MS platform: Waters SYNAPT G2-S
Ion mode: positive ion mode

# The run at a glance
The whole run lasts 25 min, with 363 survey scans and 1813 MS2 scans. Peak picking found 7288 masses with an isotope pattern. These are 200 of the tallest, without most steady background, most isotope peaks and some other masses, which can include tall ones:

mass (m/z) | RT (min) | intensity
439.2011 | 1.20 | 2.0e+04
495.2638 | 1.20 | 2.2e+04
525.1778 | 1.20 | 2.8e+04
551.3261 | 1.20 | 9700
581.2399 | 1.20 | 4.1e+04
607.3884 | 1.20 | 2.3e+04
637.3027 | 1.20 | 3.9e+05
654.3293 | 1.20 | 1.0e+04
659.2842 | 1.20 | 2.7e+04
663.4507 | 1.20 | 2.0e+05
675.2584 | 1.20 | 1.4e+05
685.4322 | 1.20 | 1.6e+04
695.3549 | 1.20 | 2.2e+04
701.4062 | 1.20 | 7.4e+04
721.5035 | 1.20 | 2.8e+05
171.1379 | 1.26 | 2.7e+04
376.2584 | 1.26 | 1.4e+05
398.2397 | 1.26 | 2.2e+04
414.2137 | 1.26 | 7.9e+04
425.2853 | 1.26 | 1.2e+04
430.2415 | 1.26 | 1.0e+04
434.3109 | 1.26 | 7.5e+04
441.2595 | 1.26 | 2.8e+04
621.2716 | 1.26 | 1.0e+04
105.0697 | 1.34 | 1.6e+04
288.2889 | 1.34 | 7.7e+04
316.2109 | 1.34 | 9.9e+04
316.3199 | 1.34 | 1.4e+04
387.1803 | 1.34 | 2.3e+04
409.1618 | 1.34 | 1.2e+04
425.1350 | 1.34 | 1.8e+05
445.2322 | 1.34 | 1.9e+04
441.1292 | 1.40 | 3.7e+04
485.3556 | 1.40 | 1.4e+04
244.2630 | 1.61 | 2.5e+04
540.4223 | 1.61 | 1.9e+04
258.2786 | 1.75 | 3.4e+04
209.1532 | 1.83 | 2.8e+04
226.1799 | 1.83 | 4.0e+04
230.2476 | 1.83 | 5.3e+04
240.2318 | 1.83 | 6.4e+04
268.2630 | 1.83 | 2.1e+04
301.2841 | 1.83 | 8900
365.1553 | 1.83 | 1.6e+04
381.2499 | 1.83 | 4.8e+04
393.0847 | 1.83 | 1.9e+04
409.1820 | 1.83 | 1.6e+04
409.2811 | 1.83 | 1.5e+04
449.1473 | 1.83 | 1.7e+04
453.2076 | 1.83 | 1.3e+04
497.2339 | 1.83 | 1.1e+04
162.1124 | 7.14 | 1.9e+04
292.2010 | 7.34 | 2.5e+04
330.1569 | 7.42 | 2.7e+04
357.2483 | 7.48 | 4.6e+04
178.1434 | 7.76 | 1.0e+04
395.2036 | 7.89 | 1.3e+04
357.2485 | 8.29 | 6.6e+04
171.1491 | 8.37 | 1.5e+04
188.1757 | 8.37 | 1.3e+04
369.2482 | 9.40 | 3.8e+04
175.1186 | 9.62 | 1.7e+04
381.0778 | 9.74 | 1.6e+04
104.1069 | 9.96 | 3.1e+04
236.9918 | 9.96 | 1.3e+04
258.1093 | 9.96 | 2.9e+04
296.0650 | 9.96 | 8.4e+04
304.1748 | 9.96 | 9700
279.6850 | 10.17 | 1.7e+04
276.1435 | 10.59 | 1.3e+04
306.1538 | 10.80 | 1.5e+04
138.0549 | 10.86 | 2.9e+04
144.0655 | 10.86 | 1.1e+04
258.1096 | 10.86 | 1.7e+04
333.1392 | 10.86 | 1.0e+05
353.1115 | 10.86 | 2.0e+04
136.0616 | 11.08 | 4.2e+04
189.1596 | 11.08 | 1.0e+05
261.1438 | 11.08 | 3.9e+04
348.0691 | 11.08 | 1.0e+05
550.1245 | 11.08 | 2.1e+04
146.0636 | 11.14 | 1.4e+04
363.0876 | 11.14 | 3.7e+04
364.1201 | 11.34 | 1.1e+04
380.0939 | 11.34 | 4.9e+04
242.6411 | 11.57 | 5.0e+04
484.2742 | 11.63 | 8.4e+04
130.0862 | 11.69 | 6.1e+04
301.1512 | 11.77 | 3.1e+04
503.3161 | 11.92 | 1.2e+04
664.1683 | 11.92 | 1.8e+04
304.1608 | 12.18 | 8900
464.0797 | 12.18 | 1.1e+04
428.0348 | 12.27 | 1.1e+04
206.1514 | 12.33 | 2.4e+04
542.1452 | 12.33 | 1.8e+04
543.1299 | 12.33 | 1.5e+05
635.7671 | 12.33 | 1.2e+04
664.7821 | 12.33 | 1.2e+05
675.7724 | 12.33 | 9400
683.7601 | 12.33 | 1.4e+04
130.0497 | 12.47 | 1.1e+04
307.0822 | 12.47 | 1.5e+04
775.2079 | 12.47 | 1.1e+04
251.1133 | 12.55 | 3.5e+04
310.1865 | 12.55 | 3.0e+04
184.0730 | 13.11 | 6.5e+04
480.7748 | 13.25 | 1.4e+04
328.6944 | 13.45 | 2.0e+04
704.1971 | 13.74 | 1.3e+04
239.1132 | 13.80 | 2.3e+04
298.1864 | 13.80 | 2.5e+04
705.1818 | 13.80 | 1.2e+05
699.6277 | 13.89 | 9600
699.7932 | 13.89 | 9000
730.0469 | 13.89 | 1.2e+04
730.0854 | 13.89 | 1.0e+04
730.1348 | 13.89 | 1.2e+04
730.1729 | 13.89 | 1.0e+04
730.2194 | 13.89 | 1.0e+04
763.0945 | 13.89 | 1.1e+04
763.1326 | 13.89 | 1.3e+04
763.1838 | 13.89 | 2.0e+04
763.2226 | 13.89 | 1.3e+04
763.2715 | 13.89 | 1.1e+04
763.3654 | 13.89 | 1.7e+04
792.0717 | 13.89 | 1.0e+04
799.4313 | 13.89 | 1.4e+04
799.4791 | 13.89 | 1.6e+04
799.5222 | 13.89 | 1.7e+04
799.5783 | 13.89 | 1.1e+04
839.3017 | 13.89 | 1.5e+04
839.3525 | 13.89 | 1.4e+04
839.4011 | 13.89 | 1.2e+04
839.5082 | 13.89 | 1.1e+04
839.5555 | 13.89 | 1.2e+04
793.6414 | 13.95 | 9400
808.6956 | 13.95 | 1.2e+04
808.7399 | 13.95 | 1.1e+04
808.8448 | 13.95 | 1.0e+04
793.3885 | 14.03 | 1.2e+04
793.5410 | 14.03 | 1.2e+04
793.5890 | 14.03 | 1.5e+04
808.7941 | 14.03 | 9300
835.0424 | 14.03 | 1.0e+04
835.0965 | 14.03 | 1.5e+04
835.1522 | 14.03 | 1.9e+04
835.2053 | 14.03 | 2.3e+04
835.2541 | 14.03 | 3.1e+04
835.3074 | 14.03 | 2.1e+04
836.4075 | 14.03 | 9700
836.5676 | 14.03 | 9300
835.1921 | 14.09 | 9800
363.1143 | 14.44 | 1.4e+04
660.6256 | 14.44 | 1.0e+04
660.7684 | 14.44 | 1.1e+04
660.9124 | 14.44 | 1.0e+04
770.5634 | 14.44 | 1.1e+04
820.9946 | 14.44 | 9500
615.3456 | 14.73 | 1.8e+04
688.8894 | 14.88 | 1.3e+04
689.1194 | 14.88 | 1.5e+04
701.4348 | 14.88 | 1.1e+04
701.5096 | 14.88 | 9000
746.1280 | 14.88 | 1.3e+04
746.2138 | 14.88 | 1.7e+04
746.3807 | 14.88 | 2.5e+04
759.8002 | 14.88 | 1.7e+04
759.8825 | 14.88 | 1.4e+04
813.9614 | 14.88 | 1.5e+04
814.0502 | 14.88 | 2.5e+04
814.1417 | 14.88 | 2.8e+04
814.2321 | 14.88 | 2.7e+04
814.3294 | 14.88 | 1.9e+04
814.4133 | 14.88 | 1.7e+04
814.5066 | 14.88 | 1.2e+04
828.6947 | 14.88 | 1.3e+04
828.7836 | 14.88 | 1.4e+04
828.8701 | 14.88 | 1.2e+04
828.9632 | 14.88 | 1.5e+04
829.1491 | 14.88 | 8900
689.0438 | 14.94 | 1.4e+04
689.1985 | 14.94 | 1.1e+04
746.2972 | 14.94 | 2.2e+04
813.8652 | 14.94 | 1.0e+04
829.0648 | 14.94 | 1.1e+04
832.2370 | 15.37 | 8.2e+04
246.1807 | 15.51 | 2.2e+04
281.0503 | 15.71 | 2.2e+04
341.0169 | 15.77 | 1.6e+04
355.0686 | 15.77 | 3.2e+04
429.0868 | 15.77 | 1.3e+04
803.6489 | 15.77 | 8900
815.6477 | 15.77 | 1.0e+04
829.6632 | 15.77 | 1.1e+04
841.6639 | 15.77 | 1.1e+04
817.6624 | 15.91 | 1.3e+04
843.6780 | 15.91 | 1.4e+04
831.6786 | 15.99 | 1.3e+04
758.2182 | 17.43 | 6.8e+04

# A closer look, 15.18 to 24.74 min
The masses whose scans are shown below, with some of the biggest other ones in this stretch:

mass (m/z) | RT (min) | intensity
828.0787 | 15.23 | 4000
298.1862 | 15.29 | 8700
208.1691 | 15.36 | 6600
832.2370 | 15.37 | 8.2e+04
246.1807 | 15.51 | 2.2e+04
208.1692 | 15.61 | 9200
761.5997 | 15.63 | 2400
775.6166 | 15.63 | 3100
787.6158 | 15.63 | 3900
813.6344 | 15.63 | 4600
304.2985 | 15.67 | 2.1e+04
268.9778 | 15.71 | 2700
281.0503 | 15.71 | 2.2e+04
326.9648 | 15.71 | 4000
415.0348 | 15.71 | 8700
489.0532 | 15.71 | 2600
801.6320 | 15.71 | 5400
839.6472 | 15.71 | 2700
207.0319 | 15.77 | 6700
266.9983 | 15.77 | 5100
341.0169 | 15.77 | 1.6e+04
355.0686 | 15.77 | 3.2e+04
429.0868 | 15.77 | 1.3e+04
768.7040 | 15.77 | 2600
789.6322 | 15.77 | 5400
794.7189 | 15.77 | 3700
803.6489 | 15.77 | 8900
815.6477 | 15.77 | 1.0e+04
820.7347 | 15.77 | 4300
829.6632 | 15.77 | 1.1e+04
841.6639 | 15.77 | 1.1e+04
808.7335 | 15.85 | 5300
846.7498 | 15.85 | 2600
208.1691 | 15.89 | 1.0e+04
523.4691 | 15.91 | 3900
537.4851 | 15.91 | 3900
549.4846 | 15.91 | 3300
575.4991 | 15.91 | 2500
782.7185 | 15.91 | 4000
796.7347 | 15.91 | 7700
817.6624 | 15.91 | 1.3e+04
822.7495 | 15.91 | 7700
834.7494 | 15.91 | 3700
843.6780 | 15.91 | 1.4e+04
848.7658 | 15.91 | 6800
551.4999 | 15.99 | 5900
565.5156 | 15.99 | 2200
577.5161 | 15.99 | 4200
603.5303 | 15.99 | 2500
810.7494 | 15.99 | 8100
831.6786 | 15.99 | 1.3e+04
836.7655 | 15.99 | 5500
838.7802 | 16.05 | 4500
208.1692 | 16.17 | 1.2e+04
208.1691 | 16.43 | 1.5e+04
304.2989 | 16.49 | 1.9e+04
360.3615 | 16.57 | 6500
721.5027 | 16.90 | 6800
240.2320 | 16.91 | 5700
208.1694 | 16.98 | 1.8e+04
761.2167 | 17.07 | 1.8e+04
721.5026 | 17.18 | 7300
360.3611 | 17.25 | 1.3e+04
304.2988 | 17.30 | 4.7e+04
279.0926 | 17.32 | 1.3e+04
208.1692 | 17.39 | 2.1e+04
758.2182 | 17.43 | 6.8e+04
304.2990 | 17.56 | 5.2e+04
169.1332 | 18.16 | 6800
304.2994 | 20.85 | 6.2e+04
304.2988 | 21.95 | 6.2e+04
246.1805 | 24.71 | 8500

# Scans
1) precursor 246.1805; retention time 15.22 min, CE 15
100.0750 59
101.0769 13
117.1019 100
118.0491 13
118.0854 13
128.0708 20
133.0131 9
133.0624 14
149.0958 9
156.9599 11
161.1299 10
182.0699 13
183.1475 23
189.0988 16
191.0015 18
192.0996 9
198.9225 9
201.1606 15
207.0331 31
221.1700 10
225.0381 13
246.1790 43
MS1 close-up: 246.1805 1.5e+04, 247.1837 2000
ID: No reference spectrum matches. Formula: undetermined. Losses from the precursor: CH3NO to 201.1606. By mass alone: 128.0708 C6H10NO2+, 118.0491 C4H8NO3+, 117.1019 C5H13N2O+.

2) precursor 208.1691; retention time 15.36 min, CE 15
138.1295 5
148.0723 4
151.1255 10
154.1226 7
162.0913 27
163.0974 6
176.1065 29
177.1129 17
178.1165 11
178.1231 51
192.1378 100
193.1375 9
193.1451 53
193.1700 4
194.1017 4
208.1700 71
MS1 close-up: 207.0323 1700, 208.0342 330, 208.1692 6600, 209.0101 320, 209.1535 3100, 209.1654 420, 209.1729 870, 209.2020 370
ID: Best ion formula, uncertain: C13H22NO+. A better scan would help confirm this. (p = 0.89).
Assigned peaks: 154.1226: C9H16NO+; 178.1231: C11H16NO+; 192.1378: C12H18NO+; 193.1451: C12H19NO+•; 208.1700: C13H22NO+ (precursor)

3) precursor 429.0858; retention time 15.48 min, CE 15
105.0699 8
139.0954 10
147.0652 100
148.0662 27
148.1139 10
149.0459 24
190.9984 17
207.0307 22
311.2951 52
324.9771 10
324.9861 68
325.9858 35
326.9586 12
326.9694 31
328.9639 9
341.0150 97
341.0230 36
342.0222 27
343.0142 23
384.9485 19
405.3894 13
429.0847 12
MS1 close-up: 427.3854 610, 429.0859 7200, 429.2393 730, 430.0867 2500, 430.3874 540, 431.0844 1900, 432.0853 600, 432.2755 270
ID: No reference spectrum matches. Formula: undetermined. By mass alone: 149.0459 C6H5N4O+, 105.0699 C8H9+.

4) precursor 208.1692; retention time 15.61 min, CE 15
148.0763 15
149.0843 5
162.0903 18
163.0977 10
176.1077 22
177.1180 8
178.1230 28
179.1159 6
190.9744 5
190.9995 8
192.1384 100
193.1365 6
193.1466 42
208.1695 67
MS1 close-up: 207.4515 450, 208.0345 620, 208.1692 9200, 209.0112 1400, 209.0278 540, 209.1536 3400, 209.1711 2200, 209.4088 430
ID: Ion C13H22NO+, likely [M+H]+ of C13H21NO; structure open. A better scan would help confirm this. (p = 0.77).
Assigned peaks: 178.1230: C11H16NO+; 192.1384: C12H18NO+; 193.1466: C12H19NO+•; 208.1695: C13H22NO+ (precursor)

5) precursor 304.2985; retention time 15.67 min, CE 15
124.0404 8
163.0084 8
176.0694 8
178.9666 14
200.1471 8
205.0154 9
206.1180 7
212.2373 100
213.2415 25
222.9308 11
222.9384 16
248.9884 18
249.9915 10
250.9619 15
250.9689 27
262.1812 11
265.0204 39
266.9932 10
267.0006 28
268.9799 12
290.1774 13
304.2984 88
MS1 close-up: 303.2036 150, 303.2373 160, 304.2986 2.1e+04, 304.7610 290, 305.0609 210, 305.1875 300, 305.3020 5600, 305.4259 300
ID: [M]+ of C21H38N; a weak lead is Benzododecinium, CCCCCCCCCCCC[N+](C)(C)Cc1ccccc1 or something close to it. Much of the strong signal is not assigned to this ion.

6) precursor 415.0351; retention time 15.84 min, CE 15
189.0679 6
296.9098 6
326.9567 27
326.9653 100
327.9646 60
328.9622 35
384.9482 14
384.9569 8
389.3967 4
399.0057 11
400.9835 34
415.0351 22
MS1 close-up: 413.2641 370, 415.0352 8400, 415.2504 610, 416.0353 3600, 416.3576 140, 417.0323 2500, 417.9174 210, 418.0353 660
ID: Likely inorganic or metal-containing ion. A better scan would help confirm this. (p = 0.78)

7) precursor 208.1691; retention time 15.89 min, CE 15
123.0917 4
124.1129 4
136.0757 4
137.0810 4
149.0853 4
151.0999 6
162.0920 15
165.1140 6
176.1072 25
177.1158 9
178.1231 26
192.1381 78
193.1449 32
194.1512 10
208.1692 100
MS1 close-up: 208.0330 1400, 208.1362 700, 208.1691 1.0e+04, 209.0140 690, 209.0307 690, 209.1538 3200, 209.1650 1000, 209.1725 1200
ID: Ion C13H22NO+, likely [M+H]+ of C13H21NO; structure open. A better scan would help confirm this. (p = 0.78).
Assigned peaks: 124.1129: C8H14N+; 136.0757: C8H10NO+; 178.1231: C11H16NO+; 192.1381: C12H18NO+; 208.1692: C13H22NO+ (precursor)

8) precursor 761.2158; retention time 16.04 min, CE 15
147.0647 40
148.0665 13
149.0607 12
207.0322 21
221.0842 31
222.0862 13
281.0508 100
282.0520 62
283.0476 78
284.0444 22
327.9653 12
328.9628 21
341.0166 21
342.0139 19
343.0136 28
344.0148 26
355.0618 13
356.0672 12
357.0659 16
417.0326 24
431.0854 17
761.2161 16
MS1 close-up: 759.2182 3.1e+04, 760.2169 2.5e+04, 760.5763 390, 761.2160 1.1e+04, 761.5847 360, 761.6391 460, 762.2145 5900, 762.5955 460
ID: Likely siloxane background ion. A better scan would help confirm this. (p = 0.93)

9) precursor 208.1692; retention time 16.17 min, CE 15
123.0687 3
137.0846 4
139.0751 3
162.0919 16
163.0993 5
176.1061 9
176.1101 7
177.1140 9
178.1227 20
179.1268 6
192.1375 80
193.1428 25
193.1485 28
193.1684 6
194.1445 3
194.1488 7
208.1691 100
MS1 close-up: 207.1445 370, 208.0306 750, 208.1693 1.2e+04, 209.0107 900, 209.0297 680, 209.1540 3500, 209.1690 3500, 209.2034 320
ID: Best ion formula, uncertain: C13H22NO+. This ion alone may not settle the call. (p = 0.60).
Assigned peaks: 178.1227: C11H16NO+; 192.1375: C12H18NO+; 208.1691: C13H22NO+ (precursor)

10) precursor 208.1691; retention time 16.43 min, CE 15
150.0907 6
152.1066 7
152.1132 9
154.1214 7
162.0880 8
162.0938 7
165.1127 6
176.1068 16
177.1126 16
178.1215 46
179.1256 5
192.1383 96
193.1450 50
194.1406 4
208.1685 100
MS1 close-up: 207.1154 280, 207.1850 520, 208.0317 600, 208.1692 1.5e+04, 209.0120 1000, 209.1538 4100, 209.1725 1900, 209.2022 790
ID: Best ion formula, uncertain: C13H22NO+. This ion alone may not settle the call.

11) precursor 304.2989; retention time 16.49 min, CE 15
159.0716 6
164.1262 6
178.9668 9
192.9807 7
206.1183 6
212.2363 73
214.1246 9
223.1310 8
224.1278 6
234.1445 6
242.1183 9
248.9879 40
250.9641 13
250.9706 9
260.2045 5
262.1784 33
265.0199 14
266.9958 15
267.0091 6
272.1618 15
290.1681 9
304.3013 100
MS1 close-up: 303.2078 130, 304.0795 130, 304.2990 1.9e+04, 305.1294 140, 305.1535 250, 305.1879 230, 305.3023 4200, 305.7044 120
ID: [M]+ of C21H38N; a weak lead is Benzododecinium, CCCCCCCCCCCC[N+](C)(C)Cc1ccccc1 or something close to it.

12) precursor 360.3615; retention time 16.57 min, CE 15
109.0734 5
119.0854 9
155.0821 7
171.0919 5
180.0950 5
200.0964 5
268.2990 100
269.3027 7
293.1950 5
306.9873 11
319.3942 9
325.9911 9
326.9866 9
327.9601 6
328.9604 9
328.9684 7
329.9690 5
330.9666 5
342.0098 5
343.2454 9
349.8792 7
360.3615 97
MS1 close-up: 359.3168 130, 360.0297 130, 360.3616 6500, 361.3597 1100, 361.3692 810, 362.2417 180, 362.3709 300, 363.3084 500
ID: [M]+ of C25H46N; a weak lead is Cetalkonium, CCCCCCCCCCCCCCCC[N+](C)(C)Cc1ccccc1 or something close to it. (p = 0.62). Likely class: Benzene and substituted derivatives.
Assigned peaks: 119.0854: C9H11+; 268.2990: C18H38N+; 360.3615: C25H46N+ (precursor)

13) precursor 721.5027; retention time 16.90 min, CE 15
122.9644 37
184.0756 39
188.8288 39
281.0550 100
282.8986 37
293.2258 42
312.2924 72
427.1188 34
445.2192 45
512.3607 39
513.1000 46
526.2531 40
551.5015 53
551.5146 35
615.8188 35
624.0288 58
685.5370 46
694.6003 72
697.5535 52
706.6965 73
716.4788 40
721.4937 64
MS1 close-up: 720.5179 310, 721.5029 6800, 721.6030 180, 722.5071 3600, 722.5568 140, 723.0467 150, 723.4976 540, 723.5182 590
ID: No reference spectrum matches. Formula: undetermined.

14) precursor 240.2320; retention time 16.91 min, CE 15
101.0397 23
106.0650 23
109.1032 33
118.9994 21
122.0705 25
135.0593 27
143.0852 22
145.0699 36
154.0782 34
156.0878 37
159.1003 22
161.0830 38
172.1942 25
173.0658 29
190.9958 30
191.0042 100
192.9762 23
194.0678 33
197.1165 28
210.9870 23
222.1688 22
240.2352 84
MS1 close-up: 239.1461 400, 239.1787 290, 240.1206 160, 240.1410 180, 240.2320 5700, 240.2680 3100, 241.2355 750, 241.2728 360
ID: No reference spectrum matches. Formula: undetermined.

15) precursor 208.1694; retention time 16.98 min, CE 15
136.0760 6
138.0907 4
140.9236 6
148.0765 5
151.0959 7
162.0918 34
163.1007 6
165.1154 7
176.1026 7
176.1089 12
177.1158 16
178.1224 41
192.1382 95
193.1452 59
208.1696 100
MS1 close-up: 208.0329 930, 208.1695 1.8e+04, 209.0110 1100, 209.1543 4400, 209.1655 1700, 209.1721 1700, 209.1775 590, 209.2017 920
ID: Best ion formula, uncertain: C13H22NO+. (p = 0.57).
Assigned peaks: 136.0760: C8H10NO+; 138.0907: C8H12NO+; 178.1224: C11H16NO+; 192.1382: C12H18NO+; 193.1452: C12H19NO+•; 208.1696: C13H22NO+ (precursor)
Structure candidates for C13H21NO [M+H]+, most likely first: CC(C)(C)c1ccc(O)c(C(C)(C)C)n1 (in silico): 13%; something else: 87%

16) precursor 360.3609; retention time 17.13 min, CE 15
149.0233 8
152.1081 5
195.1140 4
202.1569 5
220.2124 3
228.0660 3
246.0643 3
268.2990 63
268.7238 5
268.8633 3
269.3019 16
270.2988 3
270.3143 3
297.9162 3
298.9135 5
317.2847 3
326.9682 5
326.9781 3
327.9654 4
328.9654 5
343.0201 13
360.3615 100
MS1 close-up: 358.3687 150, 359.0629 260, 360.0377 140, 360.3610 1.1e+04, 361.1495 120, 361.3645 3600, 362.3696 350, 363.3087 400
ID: [M]+ of C25H46N; a weak lead is Cetalkonium, CCCCCCCCCCCCCCCC[N+](C)(C)Cc1ccccc1 or something close to it. (p = 0.62).
Assigned peaks: 268.2990: C18H38N+; 270.3143: C18H40N+; 360.3615: C25H46N+ (precursor)

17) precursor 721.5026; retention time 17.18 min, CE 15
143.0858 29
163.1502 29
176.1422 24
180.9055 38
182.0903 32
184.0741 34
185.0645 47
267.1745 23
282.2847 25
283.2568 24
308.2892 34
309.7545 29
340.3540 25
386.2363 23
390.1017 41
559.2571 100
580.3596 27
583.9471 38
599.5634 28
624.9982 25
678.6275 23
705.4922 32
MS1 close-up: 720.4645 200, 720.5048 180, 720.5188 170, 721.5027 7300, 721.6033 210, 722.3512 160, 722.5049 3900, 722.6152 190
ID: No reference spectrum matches. Formula: undetermined. By mass alone: 143.0858 C11H11+.

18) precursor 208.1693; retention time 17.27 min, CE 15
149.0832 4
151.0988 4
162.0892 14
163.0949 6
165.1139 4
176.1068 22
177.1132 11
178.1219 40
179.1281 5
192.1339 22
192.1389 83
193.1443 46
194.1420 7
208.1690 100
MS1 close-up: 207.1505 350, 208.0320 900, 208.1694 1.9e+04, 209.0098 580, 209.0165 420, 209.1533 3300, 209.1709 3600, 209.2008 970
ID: Best ion formula, uncertain: C13H22NO+. This ion alone may not settle the call. (p = 0.72).
Assigned peaks: 178.1219: C11H16NO+; 192.1389: C12H18NO+; 208.1690: C13H22NO+ (precursor)

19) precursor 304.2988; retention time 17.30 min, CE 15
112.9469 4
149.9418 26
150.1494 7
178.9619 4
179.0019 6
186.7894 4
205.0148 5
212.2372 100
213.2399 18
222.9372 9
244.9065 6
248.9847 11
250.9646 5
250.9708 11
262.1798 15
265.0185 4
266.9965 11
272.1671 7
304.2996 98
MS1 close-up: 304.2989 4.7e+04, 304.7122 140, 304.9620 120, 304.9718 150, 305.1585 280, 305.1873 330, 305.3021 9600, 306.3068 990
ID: [M]+ of C21H38N; a weak lead is Benzododecinium, CCCCCCCCCCCC[N+](C)(C)Cc1ccccc1 or something close to it. (p = 0.56).
Assigned peaks: 212.2372: C14H30N+; 304.2996: C21H38N+ (precursor)

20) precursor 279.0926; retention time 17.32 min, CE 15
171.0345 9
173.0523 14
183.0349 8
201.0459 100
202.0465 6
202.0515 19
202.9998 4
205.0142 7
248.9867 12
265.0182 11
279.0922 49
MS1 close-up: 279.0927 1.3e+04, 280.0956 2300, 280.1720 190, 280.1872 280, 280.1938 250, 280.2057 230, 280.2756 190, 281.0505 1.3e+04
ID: Tentatively Triphenylphosphine oxide, O=P(c1ccccc1)(c1ccccc1)c1ccccc1 (C18H15OP, [M+H]+). (p = 0.54). Likely class: Benzene and substituted derivatives. A better scan would help confirm this.
Assigned peaks: 201.0459: C12H10OP+; 279.0922: C18H16OP+ (precursor)
Structure candidates for C18H15OP [M+H]+, most likely first: Triphenylphosphine oxide, O=P(c1ccccc1)(c1ccccc1)c1ccccc1: 54%; something else: 46%

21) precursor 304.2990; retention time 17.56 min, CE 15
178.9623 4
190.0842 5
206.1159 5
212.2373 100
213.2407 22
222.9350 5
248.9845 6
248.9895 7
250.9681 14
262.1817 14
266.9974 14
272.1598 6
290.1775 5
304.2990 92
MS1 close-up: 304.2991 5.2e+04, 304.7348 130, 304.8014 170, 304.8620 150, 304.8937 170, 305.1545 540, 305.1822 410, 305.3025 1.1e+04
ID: [M]+ of C21H38N; a weak lead is Benzododecinium, CCCCCCCCCCCC[N+](C)(C)Cc1ccccc1 or something close to it. (p = 0.56).
Assigned peaks: 212.2373: C14H30N+; 304.2990: C21H38N+ (precursor)

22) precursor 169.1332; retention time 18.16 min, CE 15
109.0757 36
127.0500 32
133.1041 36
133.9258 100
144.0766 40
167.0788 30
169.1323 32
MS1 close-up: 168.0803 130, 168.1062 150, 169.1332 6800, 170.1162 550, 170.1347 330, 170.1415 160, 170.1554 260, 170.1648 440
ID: Ion formula C9H17N2O+; adduct and structure open. A better scan would help confirm this. Much of the strong signal is not assigned to this ion.

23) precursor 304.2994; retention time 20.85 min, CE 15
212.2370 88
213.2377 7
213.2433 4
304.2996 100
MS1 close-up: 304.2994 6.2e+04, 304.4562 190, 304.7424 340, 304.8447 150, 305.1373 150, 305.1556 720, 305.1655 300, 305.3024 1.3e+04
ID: [M]+ of C21H38N: Benzododecinium, CCCCCCCCCCCC[N+](C)(C)Cc1ccccc1, or an isomer much like it. (p = 0.94).
Assigned peaks: 212.2370: C14H30N+; 304.2996: C21H38N+ (precursor)

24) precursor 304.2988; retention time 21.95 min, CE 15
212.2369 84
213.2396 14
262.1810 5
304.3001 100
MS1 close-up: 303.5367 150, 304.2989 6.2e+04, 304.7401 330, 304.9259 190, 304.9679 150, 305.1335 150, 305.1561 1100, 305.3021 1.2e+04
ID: [M]+ of C21H38N: Benzododecinium, CCCCCCCCCCCC[N+](C)(C)Cc1ccccc1, or an isomer much like it. (p = 0.94).
Assigned peaks: 212.2369: C14H30N+; 304.3001: C21H38N+ (precursor)

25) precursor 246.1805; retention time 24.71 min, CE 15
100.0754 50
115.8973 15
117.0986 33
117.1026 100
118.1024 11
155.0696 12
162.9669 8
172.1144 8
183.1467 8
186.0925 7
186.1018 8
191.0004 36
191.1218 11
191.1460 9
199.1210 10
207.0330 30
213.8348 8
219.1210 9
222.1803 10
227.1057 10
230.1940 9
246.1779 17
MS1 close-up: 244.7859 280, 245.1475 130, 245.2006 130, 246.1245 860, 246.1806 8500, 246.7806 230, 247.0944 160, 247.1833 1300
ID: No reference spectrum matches. Formula: undetermined. By mass alone: 117.1026 C5H13N2O+.

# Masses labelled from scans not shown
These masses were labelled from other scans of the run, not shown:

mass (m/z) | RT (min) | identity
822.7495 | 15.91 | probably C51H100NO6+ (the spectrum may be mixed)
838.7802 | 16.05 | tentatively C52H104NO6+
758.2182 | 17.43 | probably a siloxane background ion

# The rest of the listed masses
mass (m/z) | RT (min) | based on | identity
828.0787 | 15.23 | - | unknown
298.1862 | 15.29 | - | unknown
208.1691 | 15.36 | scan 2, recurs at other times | tentatively C13H22NO+ (perhaps background, or a peak's tail)
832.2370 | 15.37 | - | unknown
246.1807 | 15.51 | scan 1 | unknown
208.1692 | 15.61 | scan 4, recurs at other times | probably C13H21NO [M+H]+ (perhaps background, or a peak's tail)
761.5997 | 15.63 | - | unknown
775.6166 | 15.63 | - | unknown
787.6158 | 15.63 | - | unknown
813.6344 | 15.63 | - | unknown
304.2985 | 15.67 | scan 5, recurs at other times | tentatively Benzododecinium or an isomer, C21H38N [M]+ (the spectrum may be mixed), usually a lab contaminant (perhaps background, or a peak's tail)
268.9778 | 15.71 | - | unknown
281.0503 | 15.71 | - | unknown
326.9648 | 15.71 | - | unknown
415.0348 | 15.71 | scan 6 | probably an inorganic or metal-containing ion
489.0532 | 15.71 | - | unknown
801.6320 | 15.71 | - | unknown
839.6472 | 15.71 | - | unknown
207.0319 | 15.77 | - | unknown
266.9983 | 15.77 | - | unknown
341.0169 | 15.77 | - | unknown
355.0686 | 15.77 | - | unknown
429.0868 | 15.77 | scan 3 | unknown
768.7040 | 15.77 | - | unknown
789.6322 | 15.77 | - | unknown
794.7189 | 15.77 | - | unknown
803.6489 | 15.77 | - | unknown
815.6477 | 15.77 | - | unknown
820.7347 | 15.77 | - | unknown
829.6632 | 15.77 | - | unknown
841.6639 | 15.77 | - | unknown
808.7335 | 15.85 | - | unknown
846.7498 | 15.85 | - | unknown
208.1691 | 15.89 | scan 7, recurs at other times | probably C13H21NO [M+H]+ (perhaps background, or a peak's tail)
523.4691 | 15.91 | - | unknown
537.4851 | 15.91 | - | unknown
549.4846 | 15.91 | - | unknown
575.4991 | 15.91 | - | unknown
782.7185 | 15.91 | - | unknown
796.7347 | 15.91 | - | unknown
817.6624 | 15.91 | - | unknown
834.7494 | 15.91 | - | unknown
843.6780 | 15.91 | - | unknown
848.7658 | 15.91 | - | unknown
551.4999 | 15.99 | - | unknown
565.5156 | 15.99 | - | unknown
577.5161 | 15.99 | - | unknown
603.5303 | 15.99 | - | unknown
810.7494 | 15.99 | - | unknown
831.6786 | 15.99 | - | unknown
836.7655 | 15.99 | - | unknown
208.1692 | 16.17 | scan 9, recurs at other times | tentatively C13H22NO+ (perhaps background, or a peak's tail)
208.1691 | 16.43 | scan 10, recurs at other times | tentatively C13H22NO+ (perhaps background, or a peak's tail)
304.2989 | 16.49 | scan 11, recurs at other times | tentatively Benzododecinium or an isomer, C21H38N [M]+, usually a lab contaminant (perhaps background, or a peak's tail)
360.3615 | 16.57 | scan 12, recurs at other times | tentatively Cetalkonium or an isomer, C25H46N [M]+, usually a lab contaminant (perhaps background, or a peak's tail)
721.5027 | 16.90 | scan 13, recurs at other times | unknown (perhaps background, or a peak's tail)
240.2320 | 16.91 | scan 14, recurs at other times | unknown (perhaps background, or a peak's tail)
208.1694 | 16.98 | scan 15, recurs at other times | tentatively C13H22NO+ (perhaps background, or a peak's tail)
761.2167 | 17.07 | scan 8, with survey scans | probably an isotope peak of 758.2182
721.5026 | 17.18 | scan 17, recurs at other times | unknown (perhaps background, or a peak's tail)
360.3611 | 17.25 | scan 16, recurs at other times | tentatively Cetalkonium or an isomer, C25H46N [M]+, usually a lab contaminant (perhaps background, or a peak's tail)
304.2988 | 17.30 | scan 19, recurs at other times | tentatively Benzododecinium or an isomer, C21H38N [M]+, usually a lab contaminant (perhaps background, or a peak's tail)
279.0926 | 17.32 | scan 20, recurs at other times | tentatively Triphenylphosphine oxide, C18H15OP [M+H]+, usually a lab contaminant (perhaps background, or a peak's tail)
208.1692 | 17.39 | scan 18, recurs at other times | tentatively C13H22NO+ (perhaps background, or a peak's tail)
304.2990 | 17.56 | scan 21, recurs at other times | tentatively Benzododecinium or an isomer, C21H38N [M]+, usually a lab contaminant (perhaps background, or a peak's tail)
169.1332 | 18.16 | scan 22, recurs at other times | probably C9H17N2O+ (the spectrum may be mixed) (perhaps background, or a peak's tail)
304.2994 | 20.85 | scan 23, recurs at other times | Benzododecinium or an isomer, C21H38N [M]+, usually a lab contaminant (perhaps background, or a peak's tail)
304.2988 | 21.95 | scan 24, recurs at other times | Benzododecinium or an isomer, C21H38N [M]+, usually a lab contaminant (perhaps background, or a peak's tail)
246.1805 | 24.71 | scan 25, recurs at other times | unknown (perhaps background, or a peak's tail)